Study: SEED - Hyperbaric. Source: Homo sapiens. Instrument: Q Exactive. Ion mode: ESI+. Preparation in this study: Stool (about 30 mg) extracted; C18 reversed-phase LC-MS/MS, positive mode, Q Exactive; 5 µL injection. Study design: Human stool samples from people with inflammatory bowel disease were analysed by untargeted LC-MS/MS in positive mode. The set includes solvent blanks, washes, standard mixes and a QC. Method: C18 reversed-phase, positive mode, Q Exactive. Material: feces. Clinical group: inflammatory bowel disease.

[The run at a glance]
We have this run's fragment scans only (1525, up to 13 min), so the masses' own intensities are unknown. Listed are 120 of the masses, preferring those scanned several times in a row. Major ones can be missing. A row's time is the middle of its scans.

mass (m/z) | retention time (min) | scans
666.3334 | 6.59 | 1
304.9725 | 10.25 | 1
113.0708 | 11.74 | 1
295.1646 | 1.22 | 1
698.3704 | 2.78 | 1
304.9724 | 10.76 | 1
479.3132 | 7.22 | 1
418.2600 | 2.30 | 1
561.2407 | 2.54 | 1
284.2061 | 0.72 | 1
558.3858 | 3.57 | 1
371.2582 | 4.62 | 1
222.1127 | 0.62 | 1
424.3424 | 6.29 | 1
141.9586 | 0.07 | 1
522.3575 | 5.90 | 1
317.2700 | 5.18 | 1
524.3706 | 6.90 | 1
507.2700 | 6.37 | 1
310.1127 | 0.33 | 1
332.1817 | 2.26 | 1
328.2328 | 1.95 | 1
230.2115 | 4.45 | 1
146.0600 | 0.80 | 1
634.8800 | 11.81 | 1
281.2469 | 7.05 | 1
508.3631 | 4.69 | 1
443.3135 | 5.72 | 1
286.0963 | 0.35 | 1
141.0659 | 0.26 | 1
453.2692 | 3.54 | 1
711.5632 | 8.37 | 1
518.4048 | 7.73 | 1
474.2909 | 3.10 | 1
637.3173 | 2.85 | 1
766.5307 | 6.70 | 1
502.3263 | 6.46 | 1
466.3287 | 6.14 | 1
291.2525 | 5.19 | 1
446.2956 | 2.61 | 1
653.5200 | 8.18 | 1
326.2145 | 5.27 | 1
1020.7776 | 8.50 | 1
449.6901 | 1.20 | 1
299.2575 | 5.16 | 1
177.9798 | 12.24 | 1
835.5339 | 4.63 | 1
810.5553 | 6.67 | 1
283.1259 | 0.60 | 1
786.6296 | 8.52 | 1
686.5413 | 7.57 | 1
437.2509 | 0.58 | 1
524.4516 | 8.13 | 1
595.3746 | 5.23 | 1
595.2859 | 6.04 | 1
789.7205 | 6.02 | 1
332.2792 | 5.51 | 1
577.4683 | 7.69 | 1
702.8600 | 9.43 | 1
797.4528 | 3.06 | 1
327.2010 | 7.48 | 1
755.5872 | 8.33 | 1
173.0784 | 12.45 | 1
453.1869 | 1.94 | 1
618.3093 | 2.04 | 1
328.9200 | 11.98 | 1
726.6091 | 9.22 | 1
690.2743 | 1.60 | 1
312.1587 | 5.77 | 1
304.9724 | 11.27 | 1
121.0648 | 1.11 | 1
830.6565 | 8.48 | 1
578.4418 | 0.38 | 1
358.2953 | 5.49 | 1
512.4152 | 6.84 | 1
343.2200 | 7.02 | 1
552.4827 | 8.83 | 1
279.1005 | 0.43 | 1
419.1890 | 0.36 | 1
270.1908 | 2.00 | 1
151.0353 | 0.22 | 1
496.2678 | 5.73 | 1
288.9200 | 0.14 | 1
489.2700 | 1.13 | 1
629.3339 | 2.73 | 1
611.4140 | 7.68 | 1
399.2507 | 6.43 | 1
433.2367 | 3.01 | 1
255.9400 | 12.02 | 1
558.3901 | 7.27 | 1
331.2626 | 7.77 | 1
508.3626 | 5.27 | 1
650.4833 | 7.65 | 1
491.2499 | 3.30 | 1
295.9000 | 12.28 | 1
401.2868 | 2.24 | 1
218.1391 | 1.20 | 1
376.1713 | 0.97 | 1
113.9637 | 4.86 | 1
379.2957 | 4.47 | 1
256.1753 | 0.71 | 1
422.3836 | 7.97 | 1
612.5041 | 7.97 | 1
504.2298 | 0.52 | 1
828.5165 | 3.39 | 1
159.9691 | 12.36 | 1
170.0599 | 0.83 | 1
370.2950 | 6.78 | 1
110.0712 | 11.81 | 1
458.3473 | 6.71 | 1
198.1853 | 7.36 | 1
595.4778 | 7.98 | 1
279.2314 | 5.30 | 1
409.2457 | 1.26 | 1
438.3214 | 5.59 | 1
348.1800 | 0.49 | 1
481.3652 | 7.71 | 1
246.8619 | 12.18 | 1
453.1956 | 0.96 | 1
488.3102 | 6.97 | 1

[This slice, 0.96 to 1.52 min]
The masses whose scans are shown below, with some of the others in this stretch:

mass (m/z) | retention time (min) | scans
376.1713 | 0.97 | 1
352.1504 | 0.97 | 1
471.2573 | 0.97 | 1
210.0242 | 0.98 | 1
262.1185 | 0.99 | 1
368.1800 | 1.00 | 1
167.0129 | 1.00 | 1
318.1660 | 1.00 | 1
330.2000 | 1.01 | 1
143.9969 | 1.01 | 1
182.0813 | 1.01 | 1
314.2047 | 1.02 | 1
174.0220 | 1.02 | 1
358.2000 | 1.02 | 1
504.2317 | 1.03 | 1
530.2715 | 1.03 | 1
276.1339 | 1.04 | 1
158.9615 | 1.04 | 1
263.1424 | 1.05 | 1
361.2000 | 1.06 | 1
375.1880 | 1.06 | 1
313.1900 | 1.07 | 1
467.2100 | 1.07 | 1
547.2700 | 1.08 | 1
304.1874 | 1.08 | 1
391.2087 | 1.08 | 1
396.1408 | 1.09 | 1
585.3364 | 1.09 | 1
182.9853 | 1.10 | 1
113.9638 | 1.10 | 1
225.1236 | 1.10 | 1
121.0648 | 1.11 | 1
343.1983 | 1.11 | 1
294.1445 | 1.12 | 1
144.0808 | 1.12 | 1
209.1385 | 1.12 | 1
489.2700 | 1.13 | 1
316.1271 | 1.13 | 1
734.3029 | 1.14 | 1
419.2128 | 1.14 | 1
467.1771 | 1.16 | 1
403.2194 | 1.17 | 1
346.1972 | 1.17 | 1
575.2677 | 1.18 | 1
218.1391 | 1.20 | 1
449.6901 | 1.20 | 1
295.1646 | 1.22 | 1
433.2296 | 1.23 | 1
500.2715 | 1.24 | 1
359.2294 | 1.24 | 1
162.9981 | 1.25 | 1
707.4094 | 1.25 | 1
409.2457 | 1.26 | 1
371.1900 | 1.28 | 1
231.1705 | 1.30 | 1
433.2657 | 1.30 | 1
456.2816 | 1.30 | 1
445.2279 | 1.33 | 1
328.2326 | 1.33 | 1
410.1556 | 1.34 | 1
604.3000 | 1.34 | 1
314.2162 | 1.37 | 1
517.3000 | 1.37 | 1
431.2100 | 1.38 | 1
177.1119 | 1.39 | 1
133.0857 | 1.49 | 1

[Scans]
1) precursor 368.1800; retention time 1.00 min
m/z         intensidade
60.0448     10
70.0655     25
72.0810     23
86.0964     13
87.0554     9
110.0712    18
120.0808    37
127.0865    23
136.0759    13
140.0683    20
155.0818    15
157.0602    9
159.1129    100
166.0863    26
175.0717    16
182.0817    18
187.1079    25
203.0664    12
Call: [M+H]+ of C17H25N3O6; a weak lead is Ser-Val-Tyr, CC(C)C(NC(=O)C(N)CO)C(=O)NC(Cc1ccc(O)cc1)C(=O)O or something close to it.
Assigned peaks: 60.0448 = C2H6NO+; 70.0655 = C4H8N+; 72.0810 = C4H10N+; 86.0964 = C5H12N+; 87.0554 = C3H7N2O+; 110.0712 = C5H8N3+; 120.0808 = C8H10N+; 127.0865 = C6H11N2O+; 136.0759 = C8H10NO+; 155.0818 = C7H11N2O2+; 157.0602 = C6H9N2O3+; 159.1129 = C7H15N2O2+; 166.0863 = C9H12NO2+; 175.0717 = C6H11N2O4+; 182.0817 = C9H12NO3+; 187.1079 = C8H15N2O3+; 203.0664 = C7H11N2O5+
Ranked candidates for C17H25N3O6 [M+H]+: Ser-Val-Tyr, CC(C)C(NC(=O)C(N)CO)C(=O)NC(Cc1ccc(O)cc1)C(=O)O: 28%; Val-Ser-Tyr, CC(C)C(N)C(=O)NC(CO)C(=O)NC(Cc1ccc(O)cc1)C(=O)O: 5%; other: 67%

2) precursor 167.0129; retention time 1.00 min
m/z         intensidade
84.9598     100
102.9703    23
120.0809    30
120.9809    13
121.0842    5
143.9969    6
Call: Probably not a sample metabolite as such: calcium adduct ion, CaC5H7N2O2+.

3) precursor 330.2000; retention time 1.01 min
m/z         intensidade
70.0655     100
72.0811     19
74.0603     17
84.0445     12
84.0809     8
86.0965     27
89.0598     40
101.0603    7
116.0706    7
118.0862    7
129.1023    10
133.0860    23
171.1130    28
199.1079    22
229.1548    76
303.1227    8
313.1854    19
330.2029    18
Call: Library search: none. No confident formula. Low-mass fragments fit 133.0860 C6H13O3+, 129.1023 C6H13N2O+, 118.0862 C5H12NO2+, 116.0706 C5H10NO2+, 101.0603 C5H9O2+, 89.0598 C4H9O2+, 86.0965 C5H12N+, 84.0809 C5H10N+, 84.0445 C4H6NO+, 74.0603 C3H8NO+, 72.0811 C4H10N+, 70.0655 C4H8N+. Possible markers: 133.0860 (polyethylene glycol unit), 89.0598 (polyethylene glycol unit), 86.0965 (leucine or isoleucine immonium).

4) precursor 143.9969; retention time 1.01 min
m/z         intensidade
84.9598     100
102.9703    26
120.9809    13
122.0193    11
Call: Likely inorganic or metal-containing ion.

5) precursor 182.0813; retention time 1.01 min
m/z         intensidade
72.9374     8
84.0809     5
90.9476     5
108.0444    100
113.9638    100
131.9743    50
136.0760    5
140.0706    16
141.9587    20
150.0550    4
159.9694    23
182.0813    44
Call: Ion C9H12NO3+, likely [M+H]+ of C9H11NO3; structure open. Some main peaks are unassigned, so the spectrum may be mixed.

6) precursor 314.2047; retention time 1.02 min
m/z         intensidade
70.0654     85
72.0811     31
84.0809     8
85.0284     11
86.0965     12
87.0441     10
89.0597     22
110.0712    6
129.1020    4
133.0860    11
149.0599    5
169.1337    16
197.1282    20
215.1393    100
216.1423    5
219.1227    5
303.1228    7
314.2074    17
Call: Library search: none. No confident formula. Low-mass fragments fit 133.0860 C6H13O3+, 110.0712 C5H8N3+, 89.0597 C4H9O2+, 87.0441 C4H7O2+, 86.0965 C5H12N+, 85.0284 C4H5O2+, 84.0809 C5H10N+, 72.0811 C4H10N+, 70.0654 C4H8N+. Possible markers: 89.0597 (polyethylene glycol unit), 70.0654 (proline immonium).

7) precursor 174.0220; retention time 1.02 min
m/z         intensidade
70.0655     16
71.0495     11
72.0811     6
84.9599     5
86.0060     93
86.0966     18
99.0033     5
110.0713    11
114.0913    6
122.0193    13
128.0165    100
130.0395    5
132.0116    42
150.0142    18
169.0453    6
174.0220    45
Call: Composition C6H8NO3S+; not identified further. A better scan would help confirm this.
Assigned peaks: 70.0655 = C4H8N+; 71.0495 = C4H7O+; 86.0060 = C3H4NS+ loss of C3H4O3; 128.0165 = C5H6NOS+ loss of CH2O2; 132.0116 = C4H6NO2S+ loss of C2H2O; 174.0220 = C6H8NO3S+ precursor
Ranked candidates for C6H7NO3S [M+H]+: 7-oxo-4-thia-1-azabicyclo[3.2.0]heptane-2-carboxylic acid, O=C(O)C1CSC2CC(=O)N21: 14%; CC(=O)C1=NC(C(=O)O)CS1 (in silico): 13%; 7-oxo-4-thia-1-azabicyclo[3.2.0]heptane-3-carboxylic acid, O=C(O)C1CN2C(=O)CC2S1: 3%; other: 70%

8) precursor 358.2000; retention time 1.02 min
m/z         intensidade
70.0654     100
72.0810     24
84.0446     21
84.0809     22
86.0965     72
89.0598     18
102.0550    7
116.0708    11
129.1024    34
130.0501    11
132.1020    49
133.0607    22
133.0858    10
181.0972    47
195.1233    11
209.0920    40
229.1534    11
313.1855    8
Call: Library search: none. No confident formula. Low-mass fragments fit 133.0858 C6H13O3+, 132.1020 C6H14NO2+, 130.0501 C5H8NO3+, 129.1024 C6H13N2O+, 116.0708 C5H10NO2+, 102.0550 C4H8NO2+, 89.0598 C4H9O2+, 86.0965 C5H12N+, 84.0809 C5H10N+, 84.0446 C4H6NO+, 72.0810 C4H10N+, 70.0654 C4H8N+. Possible markers: 89.0598 (polyethylene glycol unit), 86.0965 (leucine or isoleucine immonium), 84.0809 (lysine or pipecolate immonium).

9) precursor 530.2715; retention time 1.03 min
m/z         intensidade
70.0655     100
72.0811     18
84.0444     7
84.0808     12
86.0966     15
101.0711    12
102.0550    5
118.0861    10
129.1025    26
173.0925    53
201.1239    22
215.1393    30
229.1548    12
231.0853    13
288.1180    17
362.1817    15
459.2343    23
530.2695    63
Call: Best ion formula, uncertain: C23H37N7NaO6+. Another ion of the same compound would help confirm this.
Assigned peaks: 70.0655 = C4H8N+; 72.0811 = C4H10N+; 84.0444 = C4H6NO+; 84.0808 = C5H10N+; 86.0966 = C5H12N+; 101.0711 = C4H9N2O+; 102.0550 = C4H8NO2+; 118.0861 = C5H12NO2+; 129.1025 = C6H13N2O+; 173.0925 = C7H13N2O3+; 201.1239 = C9H17N2O3+; 215.1393 = C10H19N2O3+; 229.1548 = C11H21N2O3+; 362.1817 = C17H24N5O4+; 530.2695 = C23H37N7NaO6+ precursor

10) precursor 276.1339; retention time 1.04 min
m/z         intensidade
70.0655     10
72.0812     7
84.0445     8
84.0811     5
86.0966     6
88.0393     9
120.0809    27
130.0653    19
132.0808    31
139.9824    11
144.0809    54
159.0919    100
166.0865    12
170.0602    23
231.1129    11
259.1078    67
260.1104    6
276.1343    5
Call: [M+H]+ of C14H17N3O3; a weak lead is tryptophylalanine, CC(NC(=O)C(N)Cc1c[nH]c2ccccc12)C(=O)O or something close to it.
Assigned peaks: 70.0655 = C4H8N+; 72.0812 = C4H10N+; 84.0445 = C4H6NO+; 84.0811 = C5H10N+; 86.0966 = C5H12N+; 88.0393 = C3H6NO2+; 120.0809 = C8H10N+; 130.0653 = C9H8N+; 132.0808 = C9H10N+; 144.0809 = C10H10N+; 159.0919 = C10H11N2+; 166.0865 = C9H12NO2+; 170.0602 = C11H8NO+; 231.1129 = C13H15N2O2+ loss of CH3NO; 259.1078 = C14H15N2O3+ loss of NH3; 276.1343 = C14H18N3O3+ precursor

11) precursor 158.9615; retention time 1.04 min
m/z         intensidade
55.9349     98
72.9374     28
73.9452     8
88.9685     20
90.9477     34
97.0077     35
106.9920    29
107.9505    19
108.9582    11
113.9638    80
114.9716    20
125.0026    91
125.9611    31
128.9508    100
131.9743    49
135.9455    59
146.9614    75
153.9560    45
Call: Likely salt cluster ion.

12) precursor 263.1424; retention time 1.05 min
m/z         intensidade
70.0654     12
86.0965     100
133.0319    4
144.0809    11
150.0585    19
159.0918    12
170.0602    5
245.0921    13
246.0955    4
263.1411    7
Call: [M+H]+ of C11H22N2O3S; probably Leu-met, CSCCC(NC(=O)C(N)CC(C)C)C(=O)O or a near isomer.
Assigned peaks: 70.0654 = C4H8N+; 86.0965 = C5H12N+; 133.0319 = C5H9O2S+; 144.0809 = C10H10N+; 150.0585 = C5H12NO2S+; 159.0918 = C10H11N2+; 263.1411 = C11H23N2O3S+ precursor
Ranked candidates for C11H22N2O3S [M+H]+: Leu-met, CSCCC(NC(=O)C(N)CC(C)C)C(=O)O: 39%; H-Ile-Met-OH, CCC(C)C(N)C(=O)NC(CCSC)C(=O)O: 6%; other: 55%

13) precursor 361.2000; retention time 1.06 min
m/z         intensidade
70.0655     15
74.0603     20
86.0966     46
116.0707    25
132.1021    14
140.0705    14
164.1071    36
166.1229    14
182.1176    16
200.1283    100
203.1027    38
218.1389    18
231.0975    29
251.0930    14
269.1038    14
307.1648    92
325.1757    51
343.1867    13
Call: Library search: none. No confident formula. Low-mass fragments fit 166.1229 C10H16NO+, 164.1071 C10H14NO+, 140.0705 C7H10NO2+, 132.1021 C6H14NO2+, 116.0707 C5H10NO2+, 86.0966 C5H12N+, 74.0603 C3H8NO+, 70.0655 C4H8N+. Possible markers: 86.0966 (leucine or isoleucine immonium), 70.0655 (proline immonium).

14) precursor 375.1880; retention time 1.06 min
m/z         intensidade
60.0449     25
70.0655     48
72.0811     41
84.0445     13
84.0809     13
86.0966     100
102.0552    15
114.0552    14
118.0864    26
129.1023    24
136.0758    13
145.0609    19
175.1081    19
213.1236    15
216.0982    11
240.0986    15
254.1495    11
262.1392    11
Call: Ion C15H27N4O7+, likely [M+H]+ of C15H26N4O7; structure open.
Assigned peaks: 60.0449 = C2H6NO+; 70.0655 = C4H8N+; 72.0811 = C4H10N+; 84.0445 = C4H6NO+; 84.0809 = C5H10N+; 86.0966 = C5H12N+; 102.0552 = C4H8NO2+; 114.0552 = C5H8NO2+; 118.0864 = C5H12NO2+; 129.1023 = C6H13N2O+; 136.0758 = C8H10NO+; 145.0609 = C5H9N2O3+; 175.1081 = C7H15N2O3+; 213.1236 = C10H17N2O3+; 216.0982 = C8H14N3O4+; 240.0986 = C10H14N3O4+; 254.1495 = C12H20N3O3+; 262.1392 = C10H20N3O5+
Ranked candidates for C15H26N4O7 [M+H]+: CC(=O)NC(C)C(=O)NC(CO)C(=O)NCC(=O)NC(C(=O)O)C(C)C (in silico): 22%; other: 78%

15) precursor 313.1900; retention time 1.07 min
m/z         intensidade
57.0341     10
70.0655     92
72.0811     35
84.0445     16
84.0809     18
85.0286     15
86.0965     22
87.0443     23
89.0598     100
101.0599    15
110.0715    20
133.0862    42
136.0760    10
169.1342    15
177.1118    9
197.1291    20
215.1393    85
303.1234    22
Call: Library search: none. No confident formula. Low-mass fragments fit 169.1342 C9H17N2O+, 136.0760 C8H10NO+, 133.0862 C6H13O3+, 101.0599 C5H9O2+, 89.0598 C4H9O2+, 87.0443 C4H7O2+, 86.0965 C5H12N+, 85.0286 C4H5O2+, 84.0809 C5H10N+, 84.0445 C4H6NO+, 72.0811 C4H10N+, 70.0655 C4H8N+, 57.0341 C3H5O+. Possible markers: 133.0862 (polyethylene glycol unit), 89.0598 (polyethylene glycol unit), 86.0965 (leucine or isoleucine immonium).

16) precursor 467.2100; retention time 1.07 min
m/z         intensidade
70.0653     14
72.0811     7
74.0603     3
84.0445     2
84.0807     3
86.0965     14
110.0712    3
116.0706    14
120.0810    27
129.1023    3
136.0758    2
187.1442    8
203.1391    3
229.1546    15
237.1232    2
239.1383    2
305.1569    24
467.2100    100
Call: Best ion formula, uncertain: C19H32N4NaO8+. Another ion of the same compound would help confirm this.
Assigned peaks: 70.0653 = C4H8N+; 72.0811 = C4H10N+; 74.0603 = C3H8NO+; 84.0445 = C4H6NO+; 84.0807 = C5H10N+; 86.0965 = C5H12N+; 110.0712 = C5H8N3+; 116.0706 = C5H10NO2+; 120.0810 = C8H10N+; 129.1023 = C6H13N2O+; 136.0758 = C8H10NO+; 187.1442 = C9H19N2O2+; 203.1391 = C9H19N2O3+; 229.1546 = C11H21N2O3+; 237.1232 = C12H17N2O3+; 239.1383 = C12H19N2O3+; 305.1569 = C12H26NaO7+; 467.2100 = C19H32N4NaO8+ precursor

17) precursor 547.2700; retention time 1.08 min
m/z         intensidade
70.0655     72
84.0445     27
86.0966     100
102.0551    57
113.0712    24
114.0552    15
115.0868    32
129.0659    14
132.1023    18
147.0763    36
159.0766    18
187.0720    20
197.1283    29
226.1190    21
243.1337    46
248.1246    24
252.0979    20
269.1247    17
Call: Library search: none. No confident formula. Low-mass fragments fit 159.0766 C6H11N2O3+, 147.0763 C5H11N2O3+, 132.1023 C6H14NO2+, 129.0659 C5H9N2O2+, 115.0868 C5H11N2O+, 114.0552 C5H8NO2+, 113.0712 C5H9N2O+, 102.0551 C4H8NO2+, 86.0966 C5H12N+, 84.0445 C4H6NO+, 70.0655 C4H8N+. Possible markers: 86.0966 (leucine or isoleucine immonium), 84.0445 (glutamate or glutamine fragment), 70.0655 (proline immonium).

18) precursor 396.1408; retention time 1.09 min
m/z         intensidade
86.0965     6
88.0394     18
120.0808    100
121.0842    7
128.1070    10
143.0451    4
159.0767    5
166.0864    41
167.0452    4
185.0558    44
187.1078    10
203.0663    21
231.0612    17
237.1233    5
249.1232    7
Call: [M+H]+ of C17H21N3O8; a weak lead is Asp-Asp-Phe, NC(CC(=O)O)C(=O)NC(CC(=O)O)C(=O)NC(Cc1ccccc1)C(=O)O or something close to it.
Assigned peaks: 86.0965 = C5H12N+; 88.0394 = C3H6NO2+; 120.0808 = C8H10N+; 128.1070 = C7H14NO+; 143.0451 = C5H7N2O3+; 159.0767 = C6H11N2O3+; 166.0864 = C9H12NO2+; 167.0452 = C7H7N2O3+; 185.0558 = C7H9N2O4+; 187.1078 = C8H15N2O3+; 203.0663 = C7H11N2O5+; 231.0612 = C8H11N2O6+; 237.1233 = C12H17N2O3+; 249.1232 = C13H17N2O3+

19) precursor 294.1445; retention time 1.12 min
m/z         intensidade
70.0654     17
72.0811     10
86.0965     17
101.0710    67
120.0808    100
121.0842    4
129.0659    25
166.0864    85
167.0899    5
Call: [M+H]+ of C14H19N3O4; probably Ala-Gly-Phe, CC(N)C(=O)NCC(=O)NC(Cc1ccccc1)C(=O)O or a near isomer.
Assigned peaks: 70.0654 = C4H8N+; 72.0811 = C4H10N+; 86.0965 = C5H12N+; 101.0710 = C4H9N2O+; 120.0808 = C8H10N+; 129.0659 = C5H9N2O2+; 166.0864 = C9H12NO2+

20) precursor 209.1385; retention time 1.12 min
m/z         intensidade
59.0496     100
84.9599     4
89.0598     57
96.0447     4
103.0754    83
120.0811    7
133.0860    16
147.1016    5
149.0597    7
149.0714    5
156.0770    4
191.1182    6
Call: Likely COCCOCCOCCOCCO (C9H20O5, [M+H]+).
Assigned peaks: 59.0496 = C3H7O+; 89.0598 = C4H9O2+; 103.0754 = C5H11O2+ (piece *CCOCCOC); 133.0860 = C6H13O3+ loss of C3H8O2; 147.1016 = C7H15O3+ (piece *CCOCCOCCOC)
Ranked candidates for C9H20O5 [M+H]+: COCCOCCOCCOCCO: 82%; other: 18%

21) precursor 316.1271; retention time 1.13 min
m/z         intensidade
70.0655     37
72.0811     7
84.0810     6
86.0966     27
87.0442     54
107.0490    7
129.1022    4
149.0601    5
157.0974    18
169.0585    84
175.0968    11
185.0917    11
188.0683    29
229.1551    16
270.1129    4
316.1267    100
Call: Elutes with scan 19, and the two masses fit one molecule, C14H19N3O4, as [M+H]+ there and [M+Na]+ here. So this ion is probably C14H19N3NaO4+.
Assigned peaks: 70.0655 = C4H8N+; 72.0811 = C4H10N+; 84.0810 = C5H10N+; 86.0966 = C5H12N+; 87.0442 = C4H7O2+; 107.0490 = C7H7O+; 129.1022 = C6H13N2O+; 149.0601 = C9H9O2+; 157.0974 = C7H13N2O2+; 169.0585 = C5H10N2NaO3+; 175.0968 = C8H15O4+; 185.0917 = C8H13N2O3+; 188.0683 = C9H11NNaO2+; 316.1267 = C14H19N3NaO4+ precursor

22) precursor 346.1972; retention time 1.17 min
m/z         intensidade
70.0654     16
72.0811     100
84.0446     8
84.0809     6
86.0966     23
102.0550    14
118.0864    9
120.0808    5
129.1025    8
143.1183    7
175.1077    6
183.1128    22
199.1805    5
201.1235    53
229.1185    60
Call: Ion C15H28N3O6+, likely [M+H]+ of C15H27N3O6; structure open.
Assigned peaks: 70.0654 = C4H8N+; 72.0811 = C4H10N+; 84.0446 = C4H6NO+; 84.0809 = C5H10N+; 86.0966 = C5H12N+; 102.0550 = C4H8NO2+; 118.0864 = C5H12NO2+; 120.0808 = C8H10N+; 129.1025 = C6H13N2O+; 143.1183 = C7H15N2O+; 175.1077 = C7H15N2O3+; 183.1128 = C9H15N2O2+; 199.1805 = C11H23N2O+; 201.1235 = C9H17N2O3+; 229.1185 = C10H17N2O4+
Ranked candidates for C15H27N3O6 [M+H]+: Val-Glu-Val, CC(C)C(N)C(=O)NC(CCC(=O)O)C(=O)NC(C(=O)O)C(C)C: 28%; Glu-Val-Val, CC(C)C(NC(=O)C(NC(=O)C(N)CCC(=O)O)C(C)C)C(=O)O: 10%; other: 62%

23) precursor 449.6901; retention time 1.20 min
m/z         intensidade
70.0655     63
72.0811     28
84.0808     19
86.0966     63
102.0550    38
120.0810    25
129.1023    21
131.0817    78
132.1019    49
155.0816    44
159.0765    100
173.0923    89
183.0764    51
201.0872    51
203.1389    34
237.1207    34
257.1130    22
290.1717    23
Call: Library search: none. No confident formula. Low-mass fragments fit 173.0923 C7H13N2O3+, 159.0765 C6H11N2O3+, 155.0816 C7H11N2O2+, 132.1019 C6H14NO2+, 131.0817 C5H11N2O2+, 129.1023 C6H13N2O+, 120.0810 C8H10N+, 102.0550 C4H8NO2+, 86.0966 C5H12N+, 84.0808 C5H10N+, 72.0811 C4H10N+, 70.0655 C4H8N+. Possible markers: 120.0810 (phenylalanine immonium), 86.0966 (leucine or isoleucine immonium), 84.0808 (lysine or pipecolate immonium).

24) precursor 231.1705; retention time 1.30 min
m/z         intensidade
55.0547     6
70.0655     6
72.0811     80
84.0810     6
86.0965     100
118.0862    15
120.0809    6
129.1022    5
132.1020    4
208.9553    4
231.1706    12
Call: [M+H]+ of C11H22N2O3; a weak lead is ValylIsoleucine, CCC(C)C(NC(=O)C(N)C(C)C)C(=O)O or something close to it.
Assigned peaks: 55.0547 = C4H7+; 70.0655 = C4H8N+; 72.0811 = C4H10N+; 84.0810 = C5H10N+; 86.0965 = C5H12N+; 118.0862 = C5H12NO2+; 120.0809 = C8H10N+; 129.1022 = C6H13N2O+; 132.1020 = C6H14NO2+ loss of C5H9NO; 231.1706 = C11H23N2O3+ precursor

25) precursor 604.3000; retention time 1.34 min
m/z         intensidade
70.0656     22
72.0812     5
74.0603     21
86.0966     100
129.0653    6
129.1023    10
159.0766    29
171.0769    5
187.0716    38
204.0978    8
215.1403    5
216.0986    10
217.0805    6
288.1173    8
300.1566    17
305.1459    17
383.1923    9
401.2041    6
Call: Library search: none. No confident formula. Low-mass fragments fit 171.0769 C7H11N2O3+, 159.0766 C6H11N2O3+, 129.1023 C6H13N2O+, 129.0653 C5H9N2O2+, 86.0966 C5H12N+, 74.0603 C3H8NO+, 72.0812 C4H10N+, 70.0656 C4H8N+. Possible markers: 86.0966 (leucine or isoleucine immonium), 70.0656 (proline immonium).

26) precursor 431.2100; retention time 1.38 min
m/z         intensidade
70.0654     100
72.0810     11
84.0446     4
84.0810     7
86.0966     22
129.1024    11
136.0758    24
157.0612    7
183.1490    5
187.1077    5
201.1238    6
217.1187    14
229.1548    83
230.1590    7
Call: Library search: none. No confident formula. Low-mass fragments fit 157.0612 C6H9N2O3+, 136.0758 C8H10NO+, 129.1024 C6H13N2O+, 86.0966 C5H12N+, 84.0810 C5H10N+, 72.0810 C4H10N+, 70.0654 C4H8N+. Possible markers: 136.0758 (tyrosine immonium), 86.0966 (leucine or isoleucine immonium), 70.0654 (proline immonium).

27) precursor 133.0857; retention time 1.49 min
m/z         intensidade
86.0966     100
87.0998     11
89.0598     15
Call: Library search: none. No confident formula. Low-mass fragments fit 89.0598 C4H9O2+. Possible markers: 89.0598 (polyethylene glycol unit).

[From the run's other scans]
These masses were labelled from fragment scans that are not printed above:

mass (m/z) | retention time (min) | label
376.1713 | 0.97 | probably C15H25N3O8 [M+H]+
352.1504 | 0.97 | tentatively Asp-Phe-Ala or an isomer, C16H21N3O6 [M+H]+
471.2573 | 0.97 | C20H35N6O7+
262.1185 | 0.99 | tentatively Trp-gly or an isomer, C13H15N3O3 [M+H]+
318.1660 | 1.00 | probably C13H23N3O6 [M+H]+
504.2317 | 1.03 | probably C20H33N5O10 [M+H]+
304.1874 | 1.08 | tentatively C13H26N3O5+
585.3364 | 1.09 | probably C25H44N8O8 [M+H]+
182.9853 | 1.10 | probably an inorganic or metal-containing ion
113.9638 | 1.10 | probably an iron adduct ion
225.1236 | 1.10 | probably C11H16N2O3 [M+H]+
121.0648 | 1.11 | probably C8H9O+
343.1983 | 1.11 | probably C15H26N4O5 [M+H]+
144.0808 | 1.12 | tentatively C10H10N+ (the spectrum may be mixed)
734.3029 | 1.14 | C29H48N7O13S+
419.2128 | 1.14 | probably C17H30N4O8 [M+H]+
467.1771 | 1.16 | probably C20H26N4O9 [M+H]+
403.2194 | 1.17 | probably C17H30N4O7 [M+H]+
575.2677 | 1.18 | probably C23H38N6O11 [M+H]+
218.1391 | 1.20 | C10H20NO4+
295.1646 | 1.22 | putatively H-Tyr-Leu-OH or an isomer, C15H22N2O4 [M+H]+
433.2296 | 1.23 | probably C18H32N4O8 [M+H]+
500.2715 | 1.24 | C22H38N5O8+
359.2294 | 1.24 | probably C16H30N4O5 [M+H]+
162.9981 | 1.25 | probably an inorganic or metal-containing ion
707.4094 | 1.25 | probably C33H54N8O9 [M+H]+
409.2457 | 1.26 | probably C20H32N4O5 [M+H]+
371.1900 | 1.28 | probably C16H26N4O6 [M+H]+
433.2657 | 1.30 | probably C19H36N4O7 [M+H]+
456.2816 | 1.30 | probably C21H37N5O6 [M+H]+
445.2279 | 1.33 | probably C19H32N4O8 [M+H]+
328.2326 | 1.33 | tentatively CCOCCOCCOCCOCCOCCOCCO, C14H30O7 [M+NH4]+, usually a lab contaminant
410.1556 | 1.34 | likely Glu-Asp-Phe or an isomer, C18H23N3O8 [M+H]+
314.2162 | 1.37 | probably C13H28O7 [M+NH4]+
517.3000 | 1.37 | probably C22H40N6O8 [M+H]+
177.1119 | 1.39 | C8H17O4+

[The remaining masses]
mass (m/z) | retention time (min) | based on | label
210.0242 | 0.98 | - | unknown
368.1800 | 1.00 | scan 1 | tentatively Ser-Val-Tyr or an isomer, C17H25N3O6 [M+H]+
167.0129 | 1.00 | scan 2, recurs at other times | probably a calcium adduct ion (perhaps background, or a peak's tail)
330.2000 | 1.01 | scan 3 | unknown
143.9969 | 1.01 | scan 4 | probably an inorganic or metal-containing ion
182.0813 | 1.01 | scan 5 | probably C9H11NO3 [M+H]+ (the spectrum may be mixed)
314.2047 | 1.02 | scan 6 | unknown
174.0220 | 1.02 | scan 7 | probably C6H8NO3S+
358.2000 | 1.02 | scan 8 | unknown
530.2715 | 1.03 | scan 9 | tentatively C23H37N7NaO6+
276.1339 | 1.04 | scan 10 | tentatively tryptophylalanine or an isomer, C14H17N3O3 [M+H]+
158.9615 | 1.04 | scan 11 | probably a salt cluster ion
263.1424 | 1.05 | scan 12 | likely Leu-met or an isomer, C11H22N2O3S [M+H]+
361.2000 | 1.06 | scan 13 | unknown
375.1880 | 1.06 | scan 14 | probably C15H26N4O7 [M+H]+
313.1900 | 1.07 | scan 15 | unknown
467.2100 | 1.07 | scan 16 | tentatively C19H32N4NaO8+
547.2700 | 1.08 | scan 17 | unknown
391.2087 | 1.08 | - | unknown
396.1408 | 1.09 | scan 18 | tentatively Asp-Asp-Phe or an isomer, C17H21N3O8 [M+H]+
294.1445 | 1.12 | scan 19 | likely Ala-Gly-Phe or an isomer, C14H19N3O4 [M+H]+
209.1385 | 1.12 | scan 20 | likely COCCOCCOCCOCCO, C9H20O5 [M+H]+, usually a lab contaminant
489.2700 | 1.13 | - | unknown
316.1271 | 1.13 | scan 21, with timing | probably [M+Na]+ of the molecule that gives 294.1445 (likely Ala-Gly-Phe or an isomer)
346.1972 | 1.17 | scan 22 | probably C15H27N3O6 [M+H]+
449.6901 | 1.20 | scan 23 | unknown
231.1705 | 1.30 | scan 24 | tentatively ValylIsoleucine or an isomer, C11H22N2O3 [M+H]+
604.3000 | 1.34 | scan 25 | unknown
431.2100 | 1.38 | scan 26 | unknown
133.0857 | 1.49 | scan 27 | unknown

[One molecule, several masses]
- At 1.12 min, 2 masses probably come from one molecule, likely Ala-Gly-Phe or an isomer (C14H19N3O4): 294.1445 [M+H]+ and 316.1271 [M+Na]+.